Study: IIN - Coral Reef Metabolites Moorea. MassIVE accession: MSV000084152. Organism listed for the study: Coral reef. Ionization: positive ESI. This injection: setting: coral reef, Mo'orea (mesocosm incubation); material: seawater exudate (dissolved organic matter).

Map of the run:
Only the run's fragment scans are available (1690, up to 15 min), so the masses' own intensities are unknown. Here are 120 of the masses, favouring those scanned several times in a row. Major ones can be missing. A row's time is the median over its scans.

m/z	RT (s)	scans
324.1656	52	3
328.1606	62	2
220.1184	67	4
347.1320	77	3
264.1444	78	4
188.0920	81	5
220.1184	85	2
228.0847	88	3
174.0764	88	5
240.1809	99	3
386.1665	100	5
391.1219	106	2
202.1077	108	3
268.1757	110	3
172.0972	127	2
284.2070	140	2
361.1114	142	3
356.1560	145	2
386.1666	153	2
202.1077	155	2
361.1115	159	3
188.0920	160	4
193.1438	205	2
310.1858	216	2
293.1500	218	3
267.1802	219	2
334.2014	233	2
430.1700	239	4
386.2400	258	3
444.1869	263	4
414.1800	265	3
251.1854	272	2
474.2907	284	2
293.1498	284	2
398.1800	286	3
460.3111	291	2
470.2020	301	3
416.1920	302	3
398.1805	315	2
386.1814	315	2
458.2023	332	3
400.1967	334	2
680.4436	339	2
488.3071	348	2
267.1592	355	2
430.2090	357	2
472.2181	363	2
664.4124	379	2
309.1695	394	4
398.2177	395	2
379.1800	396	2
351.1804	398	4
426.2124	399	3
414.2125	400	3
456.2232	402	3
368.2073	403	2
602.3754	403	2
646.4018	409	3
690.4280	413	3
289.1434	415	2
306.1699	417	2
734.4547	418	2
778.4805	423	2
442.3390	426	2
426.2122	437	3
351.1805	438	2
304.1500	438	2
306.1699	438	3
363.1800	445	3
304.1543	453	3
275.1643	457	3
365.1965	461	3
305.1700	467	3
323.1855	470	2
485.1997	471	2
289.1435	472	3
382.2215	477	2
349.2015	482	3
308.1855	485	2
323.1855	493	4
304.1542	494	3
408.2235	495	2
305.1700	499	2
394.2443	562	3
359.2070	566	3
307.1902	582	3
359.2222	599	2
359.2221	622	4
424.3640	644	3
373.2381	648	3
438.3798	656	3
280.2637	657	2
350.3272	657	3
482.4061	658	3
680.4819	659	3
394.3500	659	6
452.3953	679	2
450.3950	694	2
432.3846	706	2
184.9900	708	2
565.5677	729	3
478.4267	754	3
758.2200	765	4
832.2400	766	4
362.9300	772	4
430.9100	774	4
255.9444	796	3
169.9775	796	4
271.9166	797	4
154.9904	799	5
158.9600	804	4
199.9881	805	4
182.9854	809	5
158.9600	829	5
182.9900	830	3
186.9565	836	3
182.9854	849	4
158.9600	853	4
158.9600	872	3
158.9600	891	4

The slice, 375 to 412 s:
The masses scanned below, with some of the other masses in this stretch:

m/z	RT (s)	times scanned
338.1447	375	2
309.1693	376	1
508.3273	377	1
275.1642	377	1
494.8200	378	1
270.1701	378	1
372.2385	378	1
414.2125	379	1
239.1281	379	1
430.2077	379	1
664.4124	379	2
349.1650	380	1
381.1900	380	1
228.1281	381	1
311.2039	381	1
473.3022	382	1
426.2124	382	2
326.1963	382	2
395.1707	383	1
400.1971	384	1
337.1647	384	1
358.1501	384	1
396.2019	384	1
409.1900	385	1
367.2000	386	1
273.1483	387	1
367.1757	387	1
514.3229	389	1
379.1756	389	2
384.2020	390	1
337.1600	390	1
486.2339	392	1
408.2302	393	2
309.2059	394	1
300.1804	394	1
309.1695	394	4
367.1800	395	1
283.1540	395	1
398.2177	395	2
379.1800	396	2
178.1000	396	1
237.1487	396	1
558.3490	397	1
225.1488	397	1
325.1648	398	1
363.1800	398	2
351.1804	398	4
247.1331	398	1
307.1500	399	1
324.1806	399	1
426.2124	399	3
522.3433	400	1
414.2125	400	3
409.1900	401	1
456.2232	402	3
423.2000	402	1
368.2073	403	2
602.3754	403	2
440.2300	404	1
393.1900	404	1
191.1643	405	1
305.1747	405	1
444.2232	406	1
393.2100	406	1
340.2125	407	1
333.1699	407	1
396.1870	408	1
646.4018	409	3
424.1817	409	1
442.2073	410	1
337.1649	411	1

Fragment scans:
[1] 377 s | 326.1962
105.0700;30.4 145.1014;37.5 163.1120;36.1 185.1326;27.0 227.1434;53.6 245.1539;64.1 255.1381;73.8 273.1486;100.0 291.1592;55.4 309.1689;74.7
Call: Likely formula C17H24O5 ([M+NH4]+, ion C17H28NO5+).
Peaks:
  m/z 309.1689 C17H25O5+
  m/z 291.1592 C17H23O4+
  m/z 273.1486 C17H21O3+
  m/z 255.1381 C17H19O2+
  m/z 245.1539 C16H21O2+
  m/z 227.1434 C16H19O+
  m/z 185.1326 C14H17+
  m/z 163.1120 C11H15O+
  m/z 145.1014 C11H13+
  m/z 105.0700 C8H9+

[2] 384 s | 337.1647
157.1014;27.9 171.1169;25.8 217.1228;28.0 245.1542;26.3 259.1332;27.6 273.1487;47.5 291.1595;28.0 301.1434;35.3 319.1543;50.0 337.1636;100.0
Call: The ion is C18H25O6+.
Peaks:
  m/z 337.1636 precursor
  m/z 319.1543 C18H23O5+
  m/z 301.1434 C18H21O4+
  m/z 291.1595 C17H23O4+
  m/z 273.1487 C17H21O3+
  m/z 259.1332 C16H19O3+
  m/z 245.1542 C16H21O2+
  m/z 217.1228 C14H17O2+
  m/z 171.1169 C13H15+
  m/z 157.1014 C12H13+

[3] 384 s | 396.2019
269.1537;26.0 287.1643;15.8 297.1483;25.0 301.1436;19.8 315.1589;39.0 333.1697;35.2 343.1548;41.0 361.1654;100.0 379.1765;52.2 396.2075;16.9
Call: Likely formula C20H26O7 ([M+NH4]+, ion C20H30NO7+).
Peaks:
  m/z 379.1765 C20H27O7+
  m/z 361.1654 C20H25O6+
  m/z 343.1548 C20H23O5+
  m/z 333.1697 C19H25O5+
  m/z 315.1589 C19H23O4+
  m/z 301.1436 C18H21O4+
  m/z 297.1483 C19H21O3+
  m/z 287.1643 C18H23O3+
  m/z 269.1537 C18H21O2+

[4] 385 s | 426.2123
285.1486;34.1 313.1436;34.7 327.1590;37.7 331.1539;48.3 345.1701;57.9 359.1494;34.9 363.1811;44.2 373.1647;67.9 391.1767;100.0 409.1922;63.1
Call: Likely formula C21H28O8 ([M+NH4]+, ion C21H32NO8+).
Peaks:
  m/z 391.1767 C21H27O7+
  m/z 373.1647 C21H25O6+
  m/z 363.1811 C20H27O6+
  m/z 359.1494 C20H23O6+
  m/z 345.1701 C20H25O5+
  m/z 331.1539 C19H23O5+
  m/z 327.1590 C20H23O4+
  m/z 313.1436 C19H21O4+
  m/z 285.1486 C18H21O3+

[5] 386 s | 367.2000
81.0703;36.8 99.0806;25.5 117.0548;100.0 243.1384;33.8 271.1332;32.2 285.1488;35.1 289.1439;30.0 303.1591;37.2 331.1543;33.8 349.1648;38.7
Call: Low-mass fragments fit 117.0548 C5H9O3+, 99.0806 C6H11O+, 81.0703 C6H9+.

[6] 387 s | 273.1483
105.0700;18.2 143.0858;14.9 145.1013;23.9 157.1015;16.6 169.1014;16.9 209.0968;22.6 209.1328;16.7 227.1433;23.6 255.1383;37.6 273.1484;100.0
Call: Appears at about the same time as scan 1, and the two masses fit one molecule, C17H24O5, as [M+NH4]+ there and [M+H-2H2O]+ here. The ion is then C17H21O3+.
Peaks:
  m/z 273.1484 precursor
  m/z 255.1383 C17H19O2+
  m/z 227.1433 C16H19O+
  m/z 209.1328 C16H17+
  m/z 209.0968 C15H13O+
  m/z 169.1014 C13H13+
  m/z 157.1015 C12H13+
  m/z 145.1013 C11H13+
  m/z 143.0858 C11H11+
  m/z 105.0700 C8H9+

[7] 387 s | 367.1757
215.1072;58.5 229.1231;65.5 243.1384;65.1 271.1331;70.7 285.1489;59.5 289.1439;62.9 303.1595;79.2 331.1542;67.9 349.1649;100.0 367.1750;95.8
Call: The ion is C19H27O7+.
Peaks:
  m/z 367.1750 precursor
  m/z 349.1649 C19H25O6+
  m/z 331.1542 C19H23O5+
  m/z 303.1595 C18H23O4+
  m/z 289.1439 C17H21O4+
  m/z 285.1489 C18H21O3+
  m/z 271.1331 C17H19O3+
  m/z 243.1384 C16H19O2+
  m/z 229.1231 C15H17O2+
  m/z 215.1072 C14H15O2+

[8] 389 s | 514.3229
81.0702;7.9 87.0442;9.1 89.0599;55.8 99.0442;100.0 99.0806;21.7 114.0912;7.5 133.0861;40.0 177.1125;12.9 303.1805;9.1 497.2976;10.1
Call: Likely formula C23H44O11 ([M+NH4]+, ion C23H48NO11+).
Peaks:
  m/z 497.2976 C23H45O11+
  m/z 177.1125 C8H17O4+
  m/z 133.0861 C6H13O3+
  m/z 99.0806 C6H11O+
  m/z 99.0442 C5H7O2+
  m/z 89.0599 C4H9O2+
  m/z 87.0442 C4H7O2+
  m/z 81.0702 C6H9+

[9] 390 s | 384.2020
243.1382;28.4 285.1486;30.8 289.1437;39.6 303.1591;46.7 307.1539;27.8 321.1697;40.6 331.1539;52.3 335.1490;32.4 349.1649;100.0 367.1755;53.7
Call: Likely formula C19H26O7 ([M+NH4]+, ion C19H30NO7+).
Peaks:
  m/z 367.1755 C19H27O7+
  m/z 349.1649 C19H25O6+
  m/z 335.1490 C18H23O6+
  m/z 331.1539 C19H23O5+
  m/z 321.1697 C18H25O5+
  m/z 307.1539 C17H23O5+
  m/z 303.1591 C18H23O4+
  m/z 289.1437 C17H21O4+
  m/z 285.1486 C18H21O3+
  m/z 243.1382 C16H19O2+

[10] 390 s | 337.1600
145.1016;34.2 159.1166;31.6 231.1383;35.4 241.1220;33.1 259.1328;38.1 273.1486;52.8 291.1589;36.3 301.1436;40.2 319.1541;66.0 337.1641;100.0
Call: Reads as calcium adduct ion (CaC13H31NO4S+).

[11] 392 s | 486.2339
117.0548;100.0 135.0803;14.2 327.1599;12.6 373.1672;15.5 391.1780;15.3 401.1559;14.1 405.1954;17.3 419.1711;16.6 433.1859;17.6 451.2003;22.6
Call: Ion formula probably C23H36NO10+.
Peaks:
  m/z 433.1859 C23H29O8+
  m/z 419.1711 C22H27O8+
  m/z 327.1599 C20H23O4+
  m/z 135.0803 C9H11O+
  m/z 117.0548 C5H9O3+

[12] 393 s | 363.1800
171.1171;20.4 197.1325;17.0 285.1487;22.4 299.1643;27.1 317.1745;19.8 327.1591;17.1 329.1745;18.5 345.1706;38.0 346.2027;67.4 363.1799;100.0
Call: Likely formula C20H26O6 ([M+H]+, ion C20H27O6+).
Peaks:
  m/z 363.1799 precursor
  m/z 345.1706 C20H25O5+
  m/z 327.1591 C20H23O4+
  m/z 317.1745 C19H25O4+
  m/z 299.1643 C19H23O3+
  m/z 285.1487 C18H21O3+
  m/z 197.1325 C15H17+
  m/z 171.1171 C13H15+

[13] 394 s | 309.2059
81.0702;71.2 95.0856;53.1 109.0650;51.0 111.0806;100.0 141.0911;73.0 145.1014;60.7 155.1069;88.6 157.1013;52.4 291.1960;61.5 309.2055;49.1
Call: The ion is C18H29O4+.
Peaks:
  m/z 309.2055 precursor
  m/z 291.1960 C18H27O3+
  m/z 157.1013 C12H13+
  m/z 155.1069 C9H15O2+
  m/z 145.1014 C11H13+
  m/z 141.0911 C8H13O2+
  m/z 111.0806 C7H11O+
  m/z 109.0650 C7H9O+
  m/z 95.0856 C7H11+
  m/z 81.0702 C6H9+

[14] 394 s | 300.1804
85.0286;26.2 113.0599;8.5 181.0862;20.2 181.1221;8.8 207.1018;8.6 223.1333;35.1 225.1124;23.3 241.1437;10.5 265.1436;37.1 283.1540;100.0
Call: Likely formula C15H22O5 ([M+NH4]+, ion C15H26NO5+).
Peaks:
  m/z 283.1540 C15H23O5+
  m/z 265.1436 C15H21O4+
  m/z 241.1437 C13H21O4+
  m/z 225.1124 C12H17O4+
  m/z 223.1333 C13H19O3+
  m/z 207.1018 C12H15O3+
  m/z 181.1221 C11H17O2+
  m/z 181.0862 C10H13O3+
  m/z 113.0599 C6H9O2+
  m/z 85.0286 C4H5O2+

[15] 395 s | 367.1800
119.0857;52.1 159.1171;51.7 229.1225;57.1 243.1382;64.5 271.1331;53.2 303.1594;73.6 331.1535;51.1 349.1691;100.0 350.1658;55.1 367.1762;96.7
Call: Reads as calcium adduct ion (CaC18H31O5+).

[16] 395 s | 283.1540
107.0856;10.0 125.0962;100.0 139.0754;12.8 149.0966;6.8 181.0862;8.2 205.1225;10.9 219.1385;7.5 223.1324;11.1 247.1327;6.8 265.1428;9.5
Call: Appears at about the same time as scan 14, and the two masses fit one molecule, C15H22O5, as [M+NH4]+ there and [M+H]+ here. So this ion is probably C15H23O5+.
Peaks:
  m/z 265.1428 C15H21O4+
  m/z 247.1327 C15H19O3+
  m/z 223.1324 C13H19O3+
  m/z 219.1385 C14H19O2+
  m/z 205.1225 C13H17O2+
  m/z 181.0862 C10H13O3+
  m/z 149.0966 C10H13O+
  m/z 139.0754 C8H11O2+
  m/z 125.0962 C8H13O+
  m/z 107.0856 C8H11+

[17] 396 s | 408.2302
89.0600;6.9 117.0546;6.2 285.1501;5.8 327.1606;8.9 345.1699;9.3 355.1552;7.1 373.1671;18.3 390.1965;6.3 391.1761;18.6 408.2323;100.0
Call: Low-mass fragments fit 117.0546 C5H9O3+, 89.0600 C4H9O2+.

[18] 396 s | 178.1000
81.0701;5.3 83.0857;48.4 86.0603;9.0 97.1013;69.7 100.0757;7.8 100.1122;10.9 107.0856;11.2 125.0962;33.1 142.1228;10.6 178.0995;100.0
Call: [M+H]+ of C8H16ClNO; best candidate, uncertain: 8-chlorooctanamide, NC(=O)CCCCCCCCl.
Ranked candidates for C8H16ClNO [M+H]+:
  8-chlorooctanamide, NC(=O)CCCCCCCCl: 64%
  not listed: 36%
Peaks:
  m/z 178.0995 precursor
  m/z 142.1228 C8H16NO+
  m/z 100.1122 C6H14N+
  m/z 100.0757 C5H10NO+
  m/z 97.1013 C7H13+
  m/z 86.0603 C4H8NO+
  m/z 83.0857 C6H11+
  m/z 81.0701 C6H9+

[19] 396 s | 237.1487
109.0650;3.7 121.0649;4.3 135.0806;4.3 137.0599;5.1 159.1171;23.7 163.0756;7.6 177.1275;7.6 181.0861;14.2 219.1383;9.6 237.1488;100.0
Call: Likely formula C14H20O3 ([M+H]+, ion C14H21O3+).
Peaks:
  m/z 237.1488 precursor
  m/z 219.1383 C14H19O2+
  m/z 181.0861 C10H13O3+
  m/z 177.1275 C12H17O+
  m/z 163.0756 C10H11O2+
  m/z 159.1171 C12H15+
  m/z 137.0599 C8H9O2+
  m/z 135.0806 C9H11O+
  m/z 121.0649 C8H9O+
  m/z 109.0650 C7H9O+

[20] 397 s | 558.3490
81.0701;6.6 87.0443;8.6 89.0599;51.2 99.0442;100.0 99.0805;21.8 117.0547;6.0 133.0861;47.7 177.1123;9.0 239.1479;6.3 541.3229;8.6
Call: Likely formula C25H48O12 ([M+NH4]+, ion C25H52NO12+).
Peaks:
  m/z 541.3229 C25H49O12+
  m/z 177.1123 C8H17O4+
  m/z 133.0861 C6H13O3+
  m/z 117.0547 C5H9O3+
  m/z 99.0805 C6H11O+
  m/z 99.0442 C5H7O2+
  m/z 89.0599 C4H9O2+
  m/z 87.0443 C4H7O2+
  m/z 81.0701 C6H9+

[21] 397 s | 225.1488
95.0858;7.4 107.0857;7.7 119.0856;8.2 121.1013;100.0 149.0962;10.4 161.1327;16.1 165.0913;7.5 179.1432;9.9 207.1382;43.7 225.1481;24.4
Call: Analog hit: 2-Methyl-3-methoxy-4-phenylbutyric acid | COC(Cc1ccccc1)C(C)C(=O)O | [M+H]+ | delta +16.0313 | +CH4. So [M+H]+ of C13H20O3. The formula is firmer than the structure.
Peaks:
  m/z 225.1481 precursor
  m/z 207.1382 C13H19O2+
  m/z 179.1432 C12H19O+
  m/z 165.0913 C10H13O2+
  m/z 161.1327 C12H17+
  m/z 149.0962 C10H13O+
  m/z 121.1013 C9H13+
  m/z 119.0856 C9H11+
  m/z 107.0857 C8H11+
  m/z 95.0858 C7H11+

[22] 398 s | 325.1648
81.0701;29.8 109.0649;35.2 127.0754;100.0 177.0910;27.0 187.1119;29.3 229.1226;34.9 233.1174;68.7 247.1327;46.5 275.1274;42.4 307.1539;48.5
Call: Likely formula C17H24O6 ([M+H]+, ion C17H25O6+).
Peaks:
  m/z 307.1539 C17H23O5+
  m/z 275.1274 C16H19O4+
  m/z 247.1327 C15H19O3+
  m/z 233.1174 C14H17O3+
  m/z 229.1226 C15H17O2+
  m/z 187.1119 C13H15O+
  m/z 177.0910 C11H13O2+
  m/z 127.0754 C7H11O2+
  m/z 109.0649 C7H9O+
  m/z 81.0701 C6H9+

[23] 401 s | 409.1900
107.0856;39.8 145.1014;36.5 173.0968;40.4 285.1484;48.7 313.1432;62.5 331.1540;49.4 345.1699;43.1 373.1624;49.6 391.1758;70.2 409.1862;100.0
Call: Reads as calcium adduct ion (CaC17H36NO5Cl+).

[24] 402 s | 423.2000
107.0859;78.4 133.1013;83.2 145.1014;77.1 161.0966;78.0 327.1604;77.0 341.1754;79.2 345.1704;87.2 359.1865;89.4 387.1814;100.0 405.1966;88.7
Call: Likely formula C22H30O8 ([M+H]+, ion C22H31O8+). This scan alone may not settle the call.
Peaks:
  m/z 387.1814 C22H27O6+
  m/z 359.1865 C21H27O5+
  m/z 345.1704 C20H25O5+
  m/z 341.1754 C21H25O4+
  m/z 327.1604 C20H23O4+
  m/z 161.0966 C11H13O+
  m/z 145.1014 C11H13+
  m/z 133.1013 C10H13+
  m/z 107.0859 C8H11+

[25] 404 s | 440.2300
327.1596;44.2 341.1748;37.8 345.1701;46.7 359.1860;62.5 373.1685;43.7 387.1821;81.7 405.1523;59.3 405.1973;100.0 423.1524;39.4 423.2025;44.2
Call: Likely formula C22H30O8 ([M+NH4]+, ion C22H34NO8+).
Peaks:
  m/z 423.2025 C22H31O8+
  m/z 387.1821 C22H27O6+
  m/z 359.1860 C21H27O5+
  m/z 345.1701 C20H25O5+
  m/z 341.1748 C21H25O4+
  m/z 327.1596 C20H23O4+

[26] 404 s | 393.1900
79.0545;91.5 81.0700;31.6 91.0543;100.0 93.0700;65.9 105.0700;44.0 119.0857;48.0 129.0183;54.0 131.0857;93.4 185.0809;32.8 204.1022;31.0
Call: Likely formula C21H28O7 ([M+H]+, ion C21H29O7+).
Peaks:
  m/z 185.0809 C9H13O4+
  m/z 131.0857 C10H11+
  m/z 129.0183 C5H5O4+
  m/z 119.0857 C9H11+
  m/z 105.0700 C8H9+
  m/z 93.0700 C7H9+
  m/z 91.0543 C7H7+
  m/z 81.0700 C6H9+
  m/z 79.0545 C6H7+

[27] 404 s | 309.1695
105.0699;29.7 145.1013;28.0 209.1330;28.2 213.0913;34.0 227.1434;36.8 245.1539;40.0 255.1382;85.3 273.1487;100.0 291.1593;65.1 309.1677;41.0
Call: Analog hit: 5,8-Dihydroxy-3,5,8-trimethyl-4a,5,6,7,7a,8,9,9a-octahydroazuleno[6,5-b]furan-2(4H)-one | CC1=C2CC3C(CCC3(C)O)C(C)(O)CC2OC1=O | [M+H]+ | delta +42.0106 | +C2H2O. Ion C17H25O5+, neutral C17H24O5. The scaffold is a hypothesis.
Peaks:
  m/z 309.1677 precursor
  m/z 291.1593 C17H23O4+
  m/z 273.1487 C17H21O3+
  m/z 255.1382 C17H19O2+
  m/z 245.1539 C16H21O2+
  m/z 227.1434 C16H19O+
  m/z 213.0913 C14H13O2+
  m/z 145.1013 C11H13+
  m/z 105.0699 C8H9+

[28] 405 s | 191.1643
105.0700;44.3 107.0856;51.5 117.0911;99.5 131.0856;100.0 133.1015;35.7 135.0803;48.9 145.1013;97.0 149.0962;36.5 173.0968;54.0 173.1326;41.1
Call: Likely formula C10H22O3 ([M+H]+, ion C10H23O3+).

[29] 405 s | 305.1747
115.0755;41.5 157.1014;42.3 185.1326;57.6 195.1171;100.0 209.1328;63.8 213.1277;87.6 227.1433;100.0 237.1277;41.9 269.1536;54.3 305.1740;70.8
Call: The ion is C18H25O4+.
Peaks:
  m/z 305.1740 precursor
  m/z 269.1536 C18H21O2+
  m/z 237.1277 C17H17O+
  m/z 227.1433 C16H19O+
  m/z 213.1277 C15H17O+
  m/z 209.1328 C16H17+
  m/z 195.1171 C15H15+
  m/z 185.1326 C14H17+
  m/z 157.1014 C12H13+
  m/z 115.0755 C6H11O2+

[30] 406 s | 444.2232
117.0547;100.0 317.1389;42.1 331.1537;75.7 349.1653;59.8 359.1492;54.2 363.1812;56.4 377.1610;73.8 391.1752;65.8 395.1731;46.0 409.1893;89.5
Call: Likely formula C21H30O9 ([M+NH4]+, ion C21H34NO9+).
Peaks:
  m/z 391.1752 C21H27O7+
  m/z 377.1610 C20H25O7+
  m/z 363.1812 C20H27O6+
  m/z 359.1492 C20H23O6+
  m/z 349.1653 C19H25O6+
  m/z 331.1537 C19H23O5+
  m/z 317.1389 C18H21O5+
  m/z 117.0547 C5H9O3+

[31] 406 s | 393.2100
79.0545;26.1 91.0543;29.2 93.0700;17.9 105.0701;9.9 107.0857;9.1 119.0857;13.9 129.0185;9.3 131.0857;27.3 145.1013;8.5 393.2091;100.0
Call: Formula candidates: C22H33O4S+, score 0.81; C16H34NaO9+, score 0.18. The first would be C22H32O4S as [M+H]+. If C22H33O4S+: assigned ions: 145.1013 C11H13+, 131.0857 C10H11+, 129.0185 C5H5O4+, 119.0857 C9H11+, 107.0857 C8H11+, 105.0701 C8H9+, 93.0700 C7H9+, 91.0543 C7H7+, 79.0545 C6H7+.

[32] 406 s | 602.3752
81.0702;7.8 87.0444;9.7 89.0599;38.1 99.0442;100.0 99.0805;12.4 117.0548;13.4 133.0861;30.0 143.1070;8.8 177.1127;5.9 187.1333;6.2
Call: Likely formula C27H52O13 ([M+NH4]+, ion C27H56NO13+).
Peaks:
  m/z 187.1333 C10H19O3+
  m/z 177.1127 C8H17O4+
  m/z 143.1070 C8H15O2+
  m/z 133.0861 C6H13O3+
  m/z 117.0548 C5H9O3+
  m/z 99.0805 C6H11O+
  m/z 99.0442 C5H7O2+
  m/z 89.0599 C4H9O2+
  m/z 87.0444 C4H7O2+
  m/z 81.0702 C6H9+

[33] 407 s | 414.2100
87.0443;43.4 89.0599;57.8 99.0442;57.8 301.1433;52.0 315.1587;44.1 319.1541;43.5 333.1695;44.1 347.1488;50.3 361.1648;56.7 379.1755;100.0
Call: Low-mass fragments fit 99.0442 C5H7O2+, 89.0599 C4H9O2+, 87.0443 C4H7O2+.

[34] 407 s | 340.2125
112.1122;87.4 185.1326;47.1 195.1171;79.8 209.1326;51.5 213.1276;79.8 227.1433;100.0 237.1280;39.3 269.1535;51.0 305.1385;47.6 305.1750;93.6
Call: The ion is C18H30NO5+.
Peaks:
  m/z 305.1750 C18H25O4+
  m/z 269.1535 C18H21O2+
  m/z 237.1280 C17H17O+
  m/z 227.1433 C16H19O+
  m/z 213.1276 C15H17O+
  m/z 209.1326 C16H17+
  m/z 195.1171 C15H15+
  m/z 185.1326 C14H17+

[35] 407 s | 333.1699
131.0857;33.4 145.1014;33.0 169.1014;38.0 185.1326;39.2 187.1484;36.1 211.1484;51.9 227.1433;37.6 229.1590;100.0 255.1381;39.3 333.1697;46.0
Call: The ion is C19H25O5+.
Peaks:
  m/z 333.1697 precursor
  m/z 255.1381 C17H19O2+
  m/z 229.1590 C16H21O+
  m/z 227.1433 C16H19O+
  m/z 211.1484 C16H19+
  m/z 187.1484 C14H19+
  m/z 185.1326 C14H17+
  m/z 169.1014 C13H13+
  m/z 145.1014 C11H13+
  m/z 131.0857 C10H11+

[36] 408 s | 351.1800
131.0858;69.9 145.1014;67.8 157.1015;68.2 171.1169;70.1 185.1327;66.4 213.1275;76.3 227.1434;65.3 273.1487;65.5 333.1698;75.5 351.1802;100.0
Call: The ion is C19H27O6+.
Peaks:
  m/z 351.1802 precursor
  m/z 333.1698 C19H25O5+
  m/z 273.1487 C17H21O3+
  m/z 227.1434 C16H19O+
  m/z 213.1275 C15H17O+
  m/z 185.1327 C14H17+
  m/z 171.1169 C13H15+
  m/z 157.1015 C12H13+
  m/z 145.1014 C11H13+
  m/z 131.0858 C10H11+

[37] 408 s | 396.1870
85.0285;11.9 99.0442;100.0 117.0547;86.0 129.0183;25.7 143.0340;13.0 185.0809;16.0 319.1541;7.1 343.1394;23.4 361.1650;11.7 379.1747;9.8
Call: Likely formula C16H26O10 ([M+NH4]+, ion C16H30NO10+).
Peaks:
  m/z 343.1394 C16H23O8+
  m/z 185.0809 C9H13O4+
  m/z 143.0340 C6H7O4+
  m/z 129.0183 C5H5O4+
  m/z 117.0547 C5H9O3+
  m/z 99.0442 C5H7O2+
  m/z 85.0285 C4H5O2+

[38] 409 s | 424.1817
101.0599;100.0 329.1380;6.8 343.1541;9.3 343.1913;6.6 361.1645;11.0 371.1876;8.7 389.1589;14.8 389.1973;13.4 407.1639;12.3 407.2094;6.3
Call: Low-mass fragments fit 101.0599 C5H9O2+.

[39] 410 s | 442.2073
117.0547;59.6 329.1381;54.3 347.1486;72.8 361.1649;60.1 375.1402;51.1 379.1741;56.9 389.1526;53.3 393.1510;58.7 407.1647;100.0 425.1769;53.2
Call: Likely formula C21H28O9 ([M+NH4]+, ion C21H32NO9+).
Peaks:
  m/z 361.1649 C20H25O6+
  m/z 347.1486 C19H23O6+
  m/z 329.1381 C19H21O5+
  m/z 117.0547 C5H9O3+

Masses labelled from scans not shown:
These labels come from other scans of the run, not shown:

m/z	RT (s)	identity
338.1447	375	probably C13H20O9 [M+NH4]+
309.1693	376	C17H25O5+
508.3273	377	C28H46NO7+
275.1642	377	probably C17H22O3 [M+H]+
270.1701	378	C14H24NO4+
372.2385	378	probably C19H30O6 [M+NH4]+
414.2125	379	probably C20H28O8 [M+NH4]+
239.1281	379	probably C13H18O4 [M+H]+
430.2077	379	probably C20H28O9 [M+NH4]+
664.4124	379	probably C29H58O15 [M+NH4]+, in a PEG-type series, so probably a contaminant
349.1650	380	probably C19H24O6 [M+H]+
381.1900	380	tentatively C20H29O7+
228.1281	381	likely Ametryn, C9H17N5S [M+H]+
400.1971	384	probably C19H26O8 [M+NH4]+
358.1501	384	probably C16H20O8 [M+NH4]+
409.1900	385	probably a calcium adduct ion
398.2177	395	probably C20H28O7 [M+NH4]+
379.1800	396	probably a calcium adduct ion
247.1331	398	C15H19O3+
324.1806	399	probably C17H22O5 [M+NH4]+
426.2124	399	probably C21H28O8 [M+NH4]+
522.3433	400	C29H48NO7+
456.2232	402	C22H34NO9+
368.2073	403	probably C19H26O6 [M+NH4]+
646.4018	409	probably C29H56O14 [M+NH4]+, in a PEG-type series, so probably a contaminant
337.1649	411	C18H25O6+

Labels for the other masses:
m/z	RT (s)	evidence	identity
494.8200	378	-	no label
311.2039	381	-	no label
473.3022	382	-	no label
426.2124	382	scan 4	probably C21H28O8 [M+NH4]+
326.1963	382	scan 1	probably C17H24O5 [M+NH4]+
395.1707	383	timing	probably [M+H-H2O]+ of the molecule that gives 430.2077 (C20H28O9)
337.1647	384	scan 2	C18H25O6+
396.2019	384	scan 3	probably C20H26O7 [M+NH4]+
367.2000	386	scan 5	no label
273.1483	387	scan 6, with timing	probably [M+H-2H2O]+ of the molecule that gives 326.1963 (C17H24O5)
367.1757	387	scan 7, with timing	probably [M+H]+ of the molecule that gives 384.2020 (C19H26O7)
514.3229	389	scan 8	probably C23H44O11 [M+NH4]+, in a PEG-type series, so probably a contaminant
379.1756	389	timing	probably [M+H]+ of the molecule that gives 396.2019 (C20H26O7)
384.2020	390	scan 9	probably C19H26O7 [M+NH4]+
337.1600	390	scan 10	probably a calcium adduct ion
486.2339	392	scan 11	tentatively C23H36NO10+
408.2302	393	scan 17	no label
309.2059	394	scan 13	C18H29O4+
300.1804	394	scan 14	probably C15H22O5 [M+NH4]+
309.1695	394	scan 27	probably C17H24O5 [M+H]+
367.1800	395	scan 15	probably a calcium adduct ion
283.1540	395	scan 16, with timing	probably [M+H]+ of the molecule that gives 300.1804 (C15H22O5)
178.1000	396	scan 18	tentatively 8-chlorooctanamide, C8H16ClNO [M+H]+
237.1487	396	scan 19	probably C14H20O3 [M+H]+
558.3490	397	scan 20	probably C25H48O12 [M+NH4]+, in a PEG-type series, so probably a contaminant
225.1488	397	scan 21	probably C13H20O3 [M+H]+
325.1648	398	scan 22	probably C17H24O6 [M+H]+
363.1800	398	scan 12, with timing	probably [M+H-H2O]+ of the molecule that gives 398.2177 (C20H28O7)
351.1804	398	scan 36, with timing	probably [M+H]+ of the molecule that gives 368.2073 (C19H26O6)
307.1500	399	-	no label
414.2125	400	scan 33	no label
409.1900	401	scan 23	probably a calcium adduct ion
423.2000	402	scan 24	probably C22H30O8 [M+H]+
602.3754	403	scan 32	probably C27H52O13 [M+NH4]+, in a PEG-type series, so probably a contaminant
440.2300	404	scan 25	probably C22H30O8 [M+NH4]+
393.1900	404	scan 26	probably C21H28O7 [M+H]+
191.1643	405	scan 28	probably C10H22O3 [M+H]+
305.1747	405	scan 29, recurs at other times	C18H25O4+ (perhaps background, or a peak's tail)
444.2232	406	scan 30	probably C21H30O9 [M+NH4]+
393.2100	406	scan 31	no label
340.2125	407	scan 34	C18H30NO5+
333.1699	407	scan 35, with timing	probably [M+H-H2O]+ of the molecule that gives 368.2073 (C19H26O6)
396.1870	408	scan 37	probably C16H26O10 [M+NH4]+
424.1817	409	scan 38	no label
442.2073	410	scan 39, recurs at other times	probably C21H28O9 [M+NH4]+ (perhaps background, or a peak's tail)

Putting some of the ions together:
- At 379 s, 2 masses probably come from one molecule, C20H28O9: 430.2077 [M+NH4]+ and 395.1707 [M+H-H2O]+.
- At 382 s, 2 masses probably come from one molecule, C17H24O5: 326.1963 [M+NH4]+ and 273.1483 [M+H-2H2O]+.
- At 384 s, 2 masses probably come from one molecule, C20H26O7: 396.2019 [M+NH4]+ and 379.1756 [M+H]+.
- At 390 s, 2 masses probably come from one molecule, C19H26O7: 384.2020 [M+NH4]+ and 367.1757 [M+H]+.
- At 394 s, 2 masses probably come from one molecule, C15H22O5: 300.1804 [M+NH4]+ and 283.1540 [M+H]+.
- At 395 s, 2 masses probably come from one molecule, C20H28O7: 398.2177 [M+NH4]+ and 363.1800 [M+H-H2O]+.
- At 403 s, 3 masses probably come from one molecule, C19H26O6: 368.2073 [M+NH4]+, 351.1804 [M+H]+ and 333.1699 [M+H-H2O]+.